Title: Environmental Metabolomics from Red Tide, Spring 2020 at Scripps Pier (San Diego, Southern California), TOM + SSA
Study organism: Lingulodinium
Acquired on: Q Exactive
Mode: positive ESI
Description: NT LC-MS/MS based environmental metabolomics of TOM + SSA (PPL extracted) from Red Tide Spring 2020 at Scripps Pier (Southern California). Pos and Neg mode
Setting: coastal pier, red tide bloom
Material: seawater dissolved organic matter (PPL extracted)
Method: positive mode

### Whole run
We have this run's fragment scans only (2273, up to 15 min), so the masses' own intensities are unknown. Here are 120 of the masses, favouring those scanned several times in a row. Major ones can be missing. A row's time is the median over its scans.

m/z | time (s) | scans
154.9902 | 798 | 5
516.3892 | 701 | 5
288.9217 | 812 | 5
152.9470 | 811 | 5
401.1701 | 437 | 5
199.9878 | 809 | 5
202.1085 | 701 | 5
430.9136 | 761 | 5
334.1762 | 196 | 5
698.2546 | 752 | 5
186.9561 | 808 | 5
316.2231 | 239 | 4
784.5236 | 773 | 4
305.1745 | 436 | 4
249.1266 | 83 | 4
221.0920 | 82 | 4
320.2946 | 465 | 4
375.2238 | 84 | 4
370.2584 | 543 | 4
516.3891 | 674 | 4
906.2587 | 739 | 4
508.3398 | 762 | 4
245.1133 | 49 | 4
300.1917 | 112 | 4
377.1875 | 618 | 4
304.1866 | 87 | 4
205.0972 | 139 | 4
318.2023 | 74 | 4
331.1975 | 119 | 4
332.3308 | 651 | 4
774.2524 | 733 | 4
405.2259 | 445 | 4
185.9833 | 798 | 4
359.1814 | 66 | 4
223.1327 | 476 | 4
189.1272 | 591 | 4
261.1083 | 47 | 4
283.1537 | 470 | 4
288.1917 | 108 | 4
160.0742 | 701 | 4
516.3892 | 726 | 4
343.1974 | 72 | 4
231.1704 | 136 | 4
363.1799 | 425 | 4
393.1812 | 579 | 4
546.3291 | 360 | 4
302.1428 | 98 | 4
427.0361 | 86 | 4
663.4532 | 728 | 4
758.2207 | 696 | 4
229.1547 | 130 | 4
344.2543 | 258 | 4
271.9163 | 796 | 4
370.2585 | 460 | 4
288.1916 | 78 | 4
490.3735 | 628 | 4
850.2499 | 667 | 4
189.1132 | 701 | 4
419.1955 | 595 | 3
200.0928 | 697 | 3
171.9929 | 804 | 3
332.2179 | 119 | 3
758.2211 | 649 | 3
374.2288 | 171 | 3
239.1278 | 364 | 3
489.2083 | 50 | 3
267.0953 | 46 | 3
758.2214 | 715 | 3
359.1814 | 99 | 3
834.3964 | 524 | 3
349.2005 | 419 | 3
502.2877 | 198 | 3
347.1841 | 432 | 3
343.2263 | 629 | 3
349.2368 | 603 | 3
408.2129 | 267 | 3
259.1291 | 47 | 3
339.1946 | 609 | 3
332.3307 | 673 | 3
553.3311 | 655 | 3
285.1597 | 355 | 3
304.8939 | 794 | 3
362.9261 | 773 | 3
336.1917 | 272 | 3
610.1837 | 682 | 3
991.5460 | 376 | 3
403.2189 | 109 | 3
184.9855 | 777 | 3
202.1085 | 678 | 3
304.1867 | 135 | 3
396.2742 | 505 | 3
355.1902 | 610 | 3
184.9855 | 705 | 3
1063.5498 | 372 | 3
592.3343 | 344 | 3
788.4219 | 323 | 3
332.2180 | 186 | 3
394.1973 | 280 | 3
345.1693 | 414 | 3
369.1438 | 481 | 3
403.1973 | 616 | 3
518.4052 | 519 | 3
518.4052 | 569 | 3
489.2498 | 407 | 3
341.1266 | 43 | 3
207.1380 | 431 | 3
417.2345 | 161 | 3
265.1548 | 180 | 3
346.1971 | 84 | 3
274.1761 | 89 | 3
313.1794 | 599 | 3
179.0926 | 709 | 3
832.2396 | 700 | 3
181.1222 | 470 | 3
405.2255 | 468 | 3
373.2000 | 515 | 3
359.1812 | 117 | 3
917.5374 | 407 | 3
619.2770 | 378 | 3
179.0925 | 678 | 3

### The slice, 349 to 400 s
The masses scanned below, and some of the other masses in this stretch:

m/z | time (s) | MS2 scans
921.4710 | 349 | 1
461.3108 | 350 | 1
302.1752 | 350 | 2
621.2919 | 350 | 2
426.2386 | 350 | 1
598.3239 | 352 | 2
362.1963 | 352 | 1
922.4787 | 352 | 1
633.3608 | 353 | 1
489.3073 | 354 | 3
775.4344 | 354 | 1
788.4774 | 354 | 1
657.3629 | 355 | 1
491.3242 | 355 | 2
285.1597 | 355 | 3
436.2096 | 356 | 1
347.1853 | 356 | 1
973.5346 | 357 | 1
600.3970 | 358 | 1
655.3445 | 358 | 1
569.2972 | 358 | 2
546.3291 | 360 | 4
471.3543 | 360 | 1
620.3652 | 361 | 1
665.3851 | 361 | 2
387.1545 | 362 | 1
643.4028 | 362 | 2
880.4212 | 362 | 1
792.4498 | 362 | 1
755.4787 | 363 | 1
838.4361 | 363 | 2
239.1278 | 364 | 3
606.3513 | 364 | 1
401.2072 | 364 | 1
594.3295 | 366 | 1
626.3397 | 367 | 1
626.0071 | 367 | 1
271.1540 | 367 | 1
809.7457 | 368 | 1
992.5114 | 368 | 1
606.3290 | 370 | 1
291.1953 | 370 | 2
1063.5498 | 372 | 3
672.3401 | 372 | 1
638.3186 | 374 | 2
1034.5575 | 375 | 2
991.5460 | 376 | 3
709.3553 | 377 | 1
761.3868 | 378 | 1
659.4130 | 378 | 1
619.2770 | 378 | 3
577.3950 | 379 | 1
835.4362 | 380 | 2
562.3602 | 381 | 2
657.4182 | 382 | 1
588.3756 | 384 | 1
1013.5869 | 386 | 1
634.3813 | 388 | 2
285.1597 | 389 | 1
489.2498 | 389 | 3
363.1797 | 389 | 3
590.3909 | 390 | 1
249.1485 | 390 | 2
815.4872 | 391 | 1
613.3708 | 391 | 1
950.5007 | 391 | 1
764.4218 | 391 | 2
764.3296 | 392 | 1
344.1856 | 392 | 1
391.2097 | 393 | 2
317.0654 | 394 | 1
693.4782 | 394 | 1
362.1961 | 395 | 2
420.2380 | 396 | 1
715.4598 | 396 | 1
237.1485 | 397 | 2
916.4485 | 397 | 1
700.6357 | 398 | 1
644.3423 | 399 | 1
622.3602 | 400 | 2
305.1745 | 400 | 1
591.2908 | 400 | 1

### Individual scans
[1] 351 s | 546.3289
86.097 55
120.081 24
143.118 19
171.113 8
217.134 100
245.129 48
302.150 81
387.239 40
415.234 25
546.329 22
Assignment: C28H44N5O6+; most likely C28H43N5O6 as [M+H]+. No structure assigned. Confidence 0.99. Class: Polypeptides.
Assigned peaks:
- 86.097: C5H12N+
- 143.118: C7H15N2O+
- 171.113: C8H15N2O2+
- 217.134: C13H17N2O+
- 245.129: C14H17N2O2+
- 302.150: C16H20N3O3+
- 387.239: C21H31N4O3+
- 415.234: C22H31N4O4+
- 546.329: C28H44N5O6+ precursor

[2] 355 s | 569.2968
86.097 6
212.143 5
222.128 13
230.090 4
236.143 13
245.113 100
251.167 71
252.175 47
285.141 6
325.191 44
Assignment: Small ions: 86.097 C5H12N+. Formula candidates: C30H41N4O7+, score 0.14. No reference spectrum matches.

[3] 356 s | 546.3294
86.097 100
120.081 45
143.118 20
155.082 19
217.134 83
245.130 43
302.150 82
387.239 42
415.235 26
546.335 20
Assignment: C28H44N5O6+; most likely C28H43N5O6 as [M+H]+. No structure assigned. Confidence 0.98.
Assigned peaks:
- 86.097: C5H12N+
- 143.118: C7H15N2O+
- 155.082: C7H11N2O2+
- 217.134: C13H17N2O+
- 245.130: C14H17N2O2+
- 302.150: C16H20N3O3+
- 387.239: C21H31N4O3+
- 415.235: C22H31N4O4+
- 546.335: C28H44N5O6+ precursor

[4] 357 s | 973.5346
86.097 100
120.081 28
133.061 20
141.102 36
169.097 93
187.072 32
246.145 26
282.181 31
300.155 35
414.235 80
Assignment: Small ions: 169.097 C8H13N2O2+, 141.102 C7H13N2O+, 86.097 C5H12N+. No formula scored well. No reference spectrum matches.

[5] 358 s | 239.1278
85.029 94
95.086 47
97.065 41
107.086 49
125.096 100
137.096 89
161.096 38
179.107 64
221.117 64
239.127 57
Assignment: C13H19O4+; most likely C13H18O4 as [M+H]+. No structure assigned. Confidence 0.96.
Assigned peaks:
- 85.029: C4H5O2+
- 95.086: C7H11+
- 97.065: C6H9O+
- 107.086: C8H11+
- 125.096: C8H13O+
- 137.096: C9H13O+
- 161.096: C11H13O+ (C2H6O3 lost)
- 179.107: C11H15O2+ (C2H4O2 lost)
- 221.117: C13H17O3+ (H2O lost)
- 239.127: C13H19O4+ precursor

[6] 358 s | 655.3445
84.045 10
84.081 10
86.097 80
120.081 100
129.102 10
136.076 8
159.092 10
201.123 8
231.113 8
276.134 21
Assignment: Tentative composition C31H48N6NaO8+. Another ion of the same compound would help confirm this. Confidence 0.56.
Assigned peaks:
- 84.045: C4H6NO+
- 84.081: C5H10N+
- 86.097: C5H12N+
- 136.076: C8H10NO+
- 159.092: C10H11N2+
- 201.123: C9H17N2O3+
- 231.113: C13H15N2O2+
- 276.134: C14H18N3O3+

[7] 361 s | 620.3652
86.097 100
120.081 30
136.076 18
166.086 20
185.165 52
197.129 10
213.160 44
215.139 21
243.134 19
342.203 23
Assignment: [M+H]+ of C31H49N5O8; a weak lead is CC(C)CC(N)C(=O)NC(CCC(=O)O)C(=O)NC(C(=O)NC(CC(C)C)C(=O)NC(Cc1ccccc1)C(=O)O)C(C)C or something close to it. Confidence 0.52.
Assigned peaks:
- 86.097: C5H12N+
- 136.076: C8H10NO+
- 166.086: C9H12NO2+
- 185.165: C10H21N2O+
- 197.129: C10H17N2O2+
- 213.160: C11H21N2O2+
- 215.139: C10H19N2O3+
- 243.134: C11H19N2O4+
- 342.203: C16H28N3O5+

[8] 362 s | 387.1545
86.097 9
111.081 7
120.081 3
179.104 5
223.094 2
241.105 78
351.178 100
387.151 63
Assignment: Mass differences fit HCl to 351.178. Small ions: 111.081 C7H11O+, 86.097 C5H12N+. No formula scored well. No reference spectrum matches.

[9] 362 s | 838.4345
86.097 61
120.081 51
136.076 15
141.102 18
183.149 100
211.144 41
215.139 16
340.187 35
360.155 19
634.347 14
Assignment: Small ions: 141.102 C7H13N2O+, 136.076 C8H10NO+, 86.097 C5H12N+. No formula scored well. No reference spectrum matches.

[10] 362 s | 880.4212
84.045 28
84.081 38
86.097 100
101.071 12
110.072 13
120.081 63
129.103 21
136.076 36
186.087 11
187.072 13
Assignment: Small ions: 136.076 C8H10NO+, 110.072 C5H8N3+, 101.071 C4H9N2O+, 86.097 C5H12N+, 84.081 C5H10N+, 84.045 C4H6NO+. No formula scored well. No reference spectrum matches.

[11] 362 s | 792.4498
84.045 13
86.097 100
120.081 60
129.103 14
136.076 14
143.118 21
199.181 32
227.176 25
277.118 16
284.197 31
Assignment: Small ions: 143.118 C7H15N2O+, 136.076 C8H10NO+, 86.097 C5H12N+, 84.045 C4H6NO+. No formula scored well. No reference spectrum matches.

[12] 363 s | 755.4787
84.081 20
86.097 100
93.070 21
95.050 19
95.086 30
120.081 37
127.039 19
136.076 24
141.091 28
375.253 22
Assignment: Small ions: 141.091 C8H13O2+, 136.076 C8H10NO+, 127.039 C6H7O3+, 95.086 C7H11+, 95.050 C6H7O+, 93.070 C7H9+, 86.097 C5H12N+, 84.081 C5H10N+. No formula scored well. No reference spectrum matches.

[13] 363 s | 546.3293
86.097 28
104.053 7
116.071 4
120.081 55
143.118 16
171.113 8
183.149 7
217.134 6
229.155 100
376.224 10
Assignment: C28H44N5O6+; most likely C28H43N5O6 as [M+H]+. No structure assigned. Confidence 0.99.
Assigned peaks:
- 86.097: C5H12N+
- 116.071: C5H10NO2+
- 143.118: C7H15N2O+
- 171.113: C8H15N2O2+
- 183.149: C10H19N2O+
- 217.134: C13H17N2O+
- 229.155: C11H21N2O3+
- 376.224: C20H30N3O4+

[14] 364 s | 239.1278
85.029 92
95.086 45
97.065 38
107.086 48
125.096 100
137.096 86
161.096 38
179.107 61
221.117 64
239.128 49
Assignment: C13H19O4+; most likely C13H18O4 as [M+H]+. No structure assigned. Confidence 0.96.
Assigned peaks:
- 85.029: C4H5O2+
- 95.086: C7H11+
- 97.065: C6H9O+
- 107.086: C8H11+
- 125.096: C8H13O+
- 137.096: C9H13O+
- 161.096: C11H13O+ (C2H6O3 lost)
- 179.107: C11H15O2+ (C2H4O2 lost)
- 221.117: C13H17O3+ (H2O lost)
- 239.128: C13H19O4+ precursor

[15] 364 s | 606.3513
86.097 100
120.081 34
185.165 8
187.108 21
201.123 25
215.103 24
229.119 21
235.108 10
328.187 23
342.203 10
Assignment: C30H48N5O8+; most likely C30H47N5O8 as [M+H]+. No structure assigned. This scan alone may not settle the call. Confidence 0.72.
Assigned peaks:
- 86.097: C5H12N+
- 185.165: C10H21N2O+
- 187.108: C8H15N2O3+
- 201.123: C9H17N2O3+
- 215.103: C9H15N2O4+
- 229.119: C10H17N2O4+
- 235.108: C12H15N2O3+
- 328.187: C15H26N3O5+
- 342.203: C16H28N3O5+

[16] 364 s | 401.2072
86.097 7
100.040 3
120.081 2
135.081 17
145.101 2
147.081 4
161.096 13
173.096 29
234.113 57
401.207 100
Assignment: C22H29N2O5+; most likely C22H28N2O5 as [M+H]+. No structure assigned. Confidence 0.87.
Assigned peaks:
- 86.097: C5H12N+
- 100.040: C4H6NO2+
- 135.081: C9H11O+
- 147.081: C10H11O+
- 161.096: C11H13O+
- 173.096: C12H13O+
- 234.113: C13H16NO3+
- 401.207: C22H29N2O5+ precursor
Structure candidates for C22H28N2O5 [M+H]+, most likely first:
- CC(Cc1ccc(OCC2CNC(=O)O2)cc1)NCC(O)COc1ccccc1 (in silico) (0.20)
- not listed (0.80)

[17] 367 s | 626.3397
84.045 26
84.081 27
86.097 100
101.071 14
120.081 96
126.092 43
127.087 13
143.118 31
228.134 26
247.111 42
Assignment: Small ions: 143.118 C7H15N2O+, 127.087 C6H11N2O+, 126.092 C7H12NO+, 101.071 C4H9N2O+, 86.097 C5H12N+, 84.081 C5H10N+, 84.045 C4H6NO+. No formula scored well. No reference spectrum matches.

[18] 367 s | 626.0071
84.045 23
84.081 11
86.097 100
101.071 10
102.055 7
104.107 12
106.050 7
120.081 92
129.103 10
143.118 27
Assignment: Small ions: 143.118 C7H15N2O+, 106.050 C3H8NO3+, 104.107 C5H14NO+, 102.055 C4H8NO2+, 101.071 C4H9N2O+, 86.097 C5H12N+, 84.081 C5H10N+, 84.045 C4H6NO+. No formula scored well. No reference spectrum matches.

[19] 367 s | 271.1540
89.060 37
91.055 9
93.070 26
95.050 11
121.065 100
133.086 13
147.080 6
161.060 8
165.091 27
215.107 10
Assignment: [M+H]+ of C14H22O5, probably 2-[2-[2-(2-phenoxyethoxy)ethoxy]ethoxy]ethanol, OCCOCCOCCOCCOc1ccccc1. Confidence 0.74.
Assigned peaks:
- 89.060: C4H9O2+ from *CCOCCO
- 91.055: C7H7+
- 93.070: C7H9+
- 95.050: C6H7O+ from *Oc1ccccc1
- 121.065: C8H9O+ from *CCOc1ccccc1
- 133.086: C6H13O3+ from *CCOCCOCCO
- 147.080: C10H11O+
- 165.091: C10H13O2+ from *CCOCCOc1ccccc1
Structure candidates for C14H22O5 [M+H]+, most likely first:
- 2-[2-[2-(2-phenoxyethoxy)ethoxy]ethoxy]ethanol, OCCOCCOCCOCCOc1ccccc1 (0.74)
- not listed (0.26)

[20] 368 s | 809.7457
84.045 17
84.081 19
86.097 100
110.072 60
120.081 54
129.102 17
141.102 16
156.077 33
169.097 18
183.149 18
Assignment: Small ions: 169.097 C8H13N2O2+, 156.077 C6H10N3O2+, 141.102 C7H13N2O+, 110.072 C5H8N3+, 86.097 C5H12N+, 84.081 C5H10N+, 84.045 C4H6NO+. No formula scored well. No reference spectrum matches.

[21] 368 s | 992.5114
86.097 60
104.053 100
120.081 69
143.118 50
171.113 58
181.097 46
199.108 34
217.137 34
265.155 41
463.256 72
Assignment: Small ions: 171.113 C8H15N2O2+, 143.118 C7H15N2O+, 86.097 C5H12N+. No formula scored well. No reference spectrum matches.

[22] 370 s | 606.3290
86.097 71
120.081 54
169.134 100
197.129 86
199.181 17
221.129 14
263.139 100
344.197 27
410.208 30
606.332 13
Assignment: Small ions: 169.134 C9H17N2O+, 86.097 C5H12N+. No formula scored well. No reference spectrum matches.

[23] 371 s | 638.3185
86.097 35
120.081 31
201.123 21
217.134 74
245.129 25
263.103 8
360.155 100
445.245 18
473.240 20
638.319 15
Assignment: C33H44N5O8+; most likely C33H43N5O8 as [M+H]+. No structure assigned. Confidence 0.79.
Assigned peaks:
- 86.097: C5H12N+
- 201.123: C9H17N2O3+
- 217.134: C13H17N2O+
- 245.129: C14H17N2O2+
- 263.103: C13H15N2O4+
- 360.155: C18H22N3O5+
- 445.245: C23H33N4O5+
- 473.240: C24H33N4O6+
- 638.319: C33H44N5O8+ precursor

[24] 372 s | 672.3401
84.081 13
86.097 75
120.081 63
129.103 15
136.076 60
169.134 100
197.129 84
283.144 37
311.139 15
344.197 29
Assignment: Small ions: 169.134 C9H17N2O+, 136.076 C8H10NO+, 86.097 C5H12N+, 84.081 C5H10N+. No formula scored well. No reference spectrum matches.

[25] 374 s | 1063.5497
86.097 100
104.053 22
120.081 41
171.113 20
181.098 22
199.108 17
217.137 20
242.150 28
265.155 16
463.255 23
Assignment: Small ions: 171.113 C8H15N2O2+, 86.097 C5H12N+. No formula scored well. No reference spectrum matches.

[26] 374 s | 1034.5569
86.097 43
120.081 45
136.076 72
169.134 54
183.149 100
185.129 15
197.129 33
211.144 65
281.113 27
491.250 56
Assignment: Small ions: 169.134 C9H17N2O+, 136.076 C8H10NO+, 86.097 C5H12N+. No formula scored well. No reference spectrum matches.

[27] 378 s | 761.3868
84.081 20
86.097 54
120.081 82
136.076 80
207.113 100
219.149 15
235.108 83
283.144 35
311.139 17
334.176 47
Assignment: C40H53N6O9+; most likely C40H52N6O9 as [M+H]+. No structure assigned. Confidence 0.76.
Assigned peaks:
- 84.081: C5H10N+
- 86.097: C5H12N+
- 136.076: C8H10NO+
- 207.113: C11H15N2O2+
- 219.149: C13H19N2O+
- 235.108: C12H15N2O3+
- 283.144: C17H19N2O2+
- 311.139: C18H19N2O3+
- 334.176: C17H24N3O4+
Structure candidates for C40H52N6O9 [M+H]+, most likely first:
- CC(C)CC(NC(=O)C(Cc1ccccc1)NC(=O)C(N)Cc1ccc(O)cc1)C(=O)NC(C(=O)NCC(=O)NC(Cc1ccc(O)cc1)C(=O)O)C(C)C (in silico) (0.05)
- CC(NC(=O)C(NC(=O)C(Cc1ccc(O)cc1)NC(=O)C(Cc1ccccc1)NC(=O)C(NC(=O)C(N)Cc1ccc(O)cc1)C(C)C)C(C)C)C(=O)O (0.05)
- not listed (0.90)

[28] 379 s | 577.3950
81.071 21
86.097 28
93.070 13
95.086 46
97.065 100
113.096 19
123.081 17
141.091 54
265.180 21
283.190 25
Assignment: Small ions: 141.091 C8H13O2+, 123.081 C8H11O+, 113.096 C7H13O+, 97.065 C6H9O+, 95.086 C7H11+, 93.070 C7H9+, 86.097 C5H12N+, 81.071 C6H9+. Formula candidates: C31H53N4O6+, score 0.10. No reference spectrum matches.

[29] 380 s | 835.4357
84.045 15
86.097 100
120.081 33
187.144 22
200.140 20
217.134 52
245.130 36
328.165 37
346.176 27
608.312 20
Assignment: Small ions: 86.097 C5H12N+, 84.045 C4H6NO+. No formula scored well. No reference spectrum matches.

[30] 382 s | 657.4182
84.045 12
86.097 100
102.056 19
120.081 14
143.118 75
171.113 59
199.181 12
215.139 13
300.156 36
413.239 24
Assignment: C31H57N6O9+; most likely C31H56N6O9 as [M+H]+. No structure assigned. This scan alone may not settle the call. Confidence 0.87.
Assigned peaks:
- 84.045: C4H6NO+
- 86.097: C5H12N+
- 102.056: C4H8NO2+
- 143.118: C7H15N2O+
- 171.113: C8H15N2O2+
- 199.181: C11H23N2O+
- 215.139: C10H19N2O3+
- 300.156: C13H22N3O5+
- 413.239: C19H33N4O6+

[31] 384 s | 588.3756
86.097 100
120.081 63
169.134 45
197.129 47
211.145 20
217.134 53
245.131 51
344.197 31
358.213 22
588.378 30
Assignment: [M+H]+ of C31H49N5O6; a weak lead is CCC(C)C(NC(=O)C1CCCN1C(=O)C(N)Cc1ccccc1)C(=O)NC(CC(C)C)C(=O)NC(C(=O)O)C(C)C or something close to it. Confidence 0.51.
Assigned peaks:
- 86.097: C5H12N+
- 169.134: C9H17N2O+
- 197.129: C10H17N2O2+
- 211.145: C11H19N2O2+
- 217.134: C13H17N2O+
- 344.197: C19H26N3O3+
- 358.213: C20H28N3O3+
- 588.378: C31H50N5O6+ precursor

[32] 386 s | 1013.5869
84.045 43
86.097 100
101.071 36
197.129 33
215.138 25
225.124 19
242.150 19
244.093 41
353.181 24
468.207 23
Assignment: Small ions: 101.071 C4H9N2O+, 86.097 C5H12N+, 84.045 C4H6NO+. No formula scored well. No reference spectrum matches.

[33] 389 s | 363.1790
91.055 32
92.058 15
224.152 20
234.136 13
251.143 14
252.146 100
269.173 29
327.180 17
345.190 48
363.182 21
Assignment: Tentative composition C20H27O6+. Some main peaks are unassigned, so the spectrum may be mixed.

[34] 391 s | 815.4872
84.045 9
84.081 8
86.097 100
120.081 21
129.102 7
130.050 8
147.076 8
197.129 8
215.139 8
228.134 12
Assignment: Small ions: 147.076 C5H11N2O3+, 130.050 C5H8NO3+, 86.097 C5H12N+, 84.081 C5H10N+, 84.045 C4H6NO+. No formula scored well. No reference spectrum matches.

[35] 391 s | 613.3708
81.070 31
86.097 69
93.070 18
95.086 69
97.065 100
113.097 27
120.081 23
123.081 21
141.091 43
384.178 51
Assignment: Small ions: 141.091 C8H13O2+, 123.081 C8H11O+, 113.097 C7H13O+, 97.065 C6H9O+, 95.086 C7H11+, 93.070 C7H9+, 86.097 C5H12N+, 81.070 C6H9+. No formula scored well. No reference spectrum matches.

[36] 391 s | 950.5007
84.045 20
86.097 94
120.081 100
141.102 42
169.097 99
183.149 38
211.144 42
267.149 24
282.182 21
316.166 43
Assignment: Small ions: 169.097 C8H13N2O2+, 141.102 C7H13N2O+, 86.097 C5H12N+, 84.045 C4H6NO+. No formula scored well. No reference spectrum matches.

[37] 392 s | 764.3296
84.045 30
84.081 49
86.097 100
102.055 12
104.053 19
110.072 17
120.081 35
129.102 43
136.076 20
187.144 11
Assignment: Small ions: 136.076 C8H10NO+, 110.072 C5H8N3+, 102.055 C4H8NO2+, 86.097 C5H12N+, 84.081 C5H10N+, 84.045 C4H6NO+. No formula scored well. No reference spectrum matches.

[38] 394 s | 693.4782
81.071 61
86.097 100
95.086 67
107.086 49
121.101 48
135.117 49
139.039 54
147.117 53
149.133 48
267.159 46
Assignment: Small ions: 149.133 C11H17+, 147.117 C11H15+, 139.039 C7H7O3+, 135.117 C10H15+, 121.101 C9H13+, 107.086 C8H11+, 95.086 C7H11+, 86.097 C5H12N+, 81.071 C6H9+. Formula candidates: C37H65N4O8+, score 0.27. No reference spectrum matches.

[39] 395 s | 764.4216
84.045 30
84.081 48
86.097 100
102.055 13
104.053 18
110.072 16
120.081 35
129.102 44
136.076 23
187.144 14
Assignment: Small ions: 136.076 C8H10NO+, 110.072 C5H8N3+, 102.055 C4H8NO2+, 86.097 C5H12N+, 84.081 C5H10N+, 84.045 C4H6NO+. No formula scored well. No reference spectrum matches.

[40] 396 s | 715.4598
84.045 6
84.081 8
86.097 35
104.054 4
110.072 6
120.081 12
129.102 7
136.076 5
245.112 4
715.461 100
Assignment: Small ions: 136.076 C8H10NO+, 110.072 C5H8N3+, 86.097 C5H12N+, 84.081 C5H10N+, 84.045 C4H6NO+. Formula candidates: C34H63N6O10+, score 0.10. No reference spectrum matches.

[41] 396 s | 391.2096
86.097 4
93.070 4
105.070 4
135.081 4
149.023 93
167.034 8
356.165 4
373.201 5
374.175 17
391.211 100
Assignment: No formula scored well. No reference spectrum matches. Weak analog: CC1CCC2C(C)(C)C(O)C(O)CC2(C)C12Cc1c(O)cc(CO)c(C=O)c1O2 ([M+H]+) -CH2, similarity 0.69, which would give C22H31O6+.

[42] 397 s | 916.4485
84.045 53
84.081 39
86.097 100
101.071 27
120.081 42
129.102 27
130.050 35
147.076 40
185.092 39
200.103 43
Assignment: Small ions: 147.076 C5H11N2O3+, 130.050 C5H8NO3+, 101.071 C4H9N2O+, 86.097 C5H12N+, 84.081 C5H10N+, 84.045 C4H6NO+. No formula scored well. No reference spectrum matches.

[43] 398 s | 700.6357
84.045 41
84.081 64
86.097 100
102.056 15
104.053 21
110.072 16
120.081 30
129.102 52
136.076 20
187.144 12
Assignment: Small ions: 136.076 C8H10NO+, 110.072 C5H8N3+, 102.056 C4H8NO2+, 86.097 C5H12N+, 84.081 C5H10N+, 84.045 C4H6NO+. No formula scored well. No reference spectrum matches.

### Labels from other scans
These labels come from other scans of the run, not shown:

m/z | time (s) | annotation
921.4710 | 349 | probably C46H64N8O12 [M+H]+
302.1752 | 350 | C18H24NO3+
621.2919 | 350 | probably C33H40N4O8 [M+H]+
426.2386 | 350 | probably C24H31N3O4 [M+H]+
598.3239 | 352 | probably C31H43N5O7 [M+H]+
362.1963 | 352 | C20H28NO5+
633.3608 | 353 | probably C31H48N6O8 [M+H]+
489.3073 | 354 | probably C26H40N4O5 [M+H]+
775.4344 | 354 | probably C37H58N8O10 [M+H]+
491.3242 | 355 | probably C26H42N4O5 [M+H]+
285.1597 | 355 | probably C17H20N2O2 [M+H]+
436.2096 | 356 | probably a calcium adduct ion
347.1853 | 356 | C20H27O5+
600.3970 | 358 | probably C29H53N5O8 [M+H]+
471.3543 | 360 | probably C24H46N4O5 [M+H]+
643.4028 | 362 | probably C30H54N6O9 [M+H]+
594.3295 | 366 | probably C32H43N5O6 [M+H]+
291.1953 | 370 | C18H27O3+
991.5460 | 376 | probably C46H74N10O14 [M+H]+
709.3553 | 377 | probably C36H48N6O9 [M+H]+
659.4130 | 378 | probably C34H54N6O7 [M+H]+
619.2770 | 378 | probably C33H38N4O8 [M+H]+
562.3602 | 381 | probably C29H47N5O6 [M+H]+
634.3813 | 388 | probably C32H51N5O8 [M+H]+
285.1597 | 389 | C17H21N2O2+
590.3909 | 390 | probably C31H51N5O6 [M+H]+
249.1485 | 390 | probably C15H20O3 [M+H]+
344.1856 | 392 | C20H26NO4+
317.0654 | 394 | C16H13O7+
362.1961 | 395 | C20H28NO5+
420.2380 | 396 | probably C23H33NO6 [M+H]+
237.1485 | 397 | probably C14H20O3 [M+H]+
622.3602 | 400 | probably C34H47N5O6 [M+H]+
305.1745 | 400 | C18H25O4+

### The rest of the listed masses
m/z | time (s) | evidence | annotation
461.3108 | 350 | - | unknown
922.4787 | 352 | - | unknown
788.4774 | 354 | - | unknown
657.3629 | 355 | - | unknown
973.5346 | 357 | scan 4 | unknown
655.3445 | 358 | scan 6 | tentatively C31H48N6NaO8+
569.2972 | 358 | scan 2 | unknown
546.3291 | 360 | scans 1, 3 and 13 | probably C28H43N5O6 [M+H]+
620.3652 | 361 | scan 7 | tentatively CC(C)CC(N)C(=O)NC(CCC(=O)O)C(=O)NC(C(=O)NC(CC(C)C)C(=O)NC(Cc1ccccc1)C(=O)O)C(C)C or an isomer, C31H49N5O8 [M+H]+
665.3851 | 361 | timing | probably [M+Na]+ of the molecule that gives 643.4028 (C30H54N6O9)
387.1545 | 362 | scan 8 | unknown
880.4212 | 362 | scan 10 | unknown
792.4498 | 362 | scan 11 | unknown
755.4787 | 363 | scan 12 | unknown
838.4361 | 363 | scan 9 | unknown
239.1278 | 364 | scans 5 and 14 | probably C13H18O4 [M+H]+
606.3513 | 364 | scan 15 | probably C30H47N5O8 [M+H]+
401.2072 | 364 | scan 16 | probably C22H28N2O5 [M+H]+
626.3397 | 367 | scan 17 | unknown
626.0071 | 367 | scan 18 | unknown
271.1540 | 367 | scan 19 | likely 2-[2-[2-(2-phenoxyethoxy)ethoxy]ethoxy]ethanol, C14H22O5 [M+H]+, usually a lab contaminant
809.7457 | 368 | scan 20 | unknown
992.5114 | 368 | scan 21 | unknown
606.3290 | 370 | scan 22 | unknown
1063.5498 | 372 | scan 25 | unknown
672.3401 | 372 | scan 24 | unknown
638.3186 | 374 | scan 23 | probably C33H43N5O8 [M+H]+
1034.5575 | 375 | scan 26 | unknown
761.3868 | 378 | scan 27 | probably C40H52N6O9 [M+H]+
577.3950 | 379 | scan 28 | unknown
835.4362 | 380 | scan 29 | unknown
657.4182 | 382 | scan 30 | probably C31H56N6O9 [M+H]+
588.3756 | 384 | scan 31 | tentatively CCC(C)C(NC(=O)C1CCCN1C(=O)C(N)Cc1ccccc1)C(=O)NC(CC(C)C)C(=O)NC(C(=O)O)C(C)C or an isomer, C31H49N5O6 [M+H]+
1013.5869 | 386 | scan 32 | unknown
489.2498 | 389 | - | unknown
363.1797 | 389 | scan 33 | tentatively C20H27O6+ (the spectrum may be mixed)
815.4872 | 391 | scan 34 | unknown
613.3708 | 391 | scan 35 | unknown
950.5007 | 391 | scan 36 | unknown
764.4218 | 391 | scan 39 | unknown
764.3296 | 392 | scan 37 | unknown
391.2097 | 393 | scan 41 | unknown
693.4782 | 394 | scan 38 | unknown
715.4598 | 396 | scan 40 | unknown
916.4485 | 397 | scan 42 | unknown
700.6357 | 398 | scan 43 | unknown
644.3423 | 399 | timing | probably [M+Na]+ of the molecule that gives 622.3602 (C34H47N5O6)
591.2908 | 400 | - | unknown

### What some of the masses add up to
- At 362 s, 2 masses probably come from one molecule, C30H54N6O9: 643.4028 [M+H]+ and 665.3851 [M+Na]+.
- At 400 s, 2 masses probably come from one molecule, C34H47N5O6: 622.3602 [M+H]+ and 644.3423 [M+Na]+.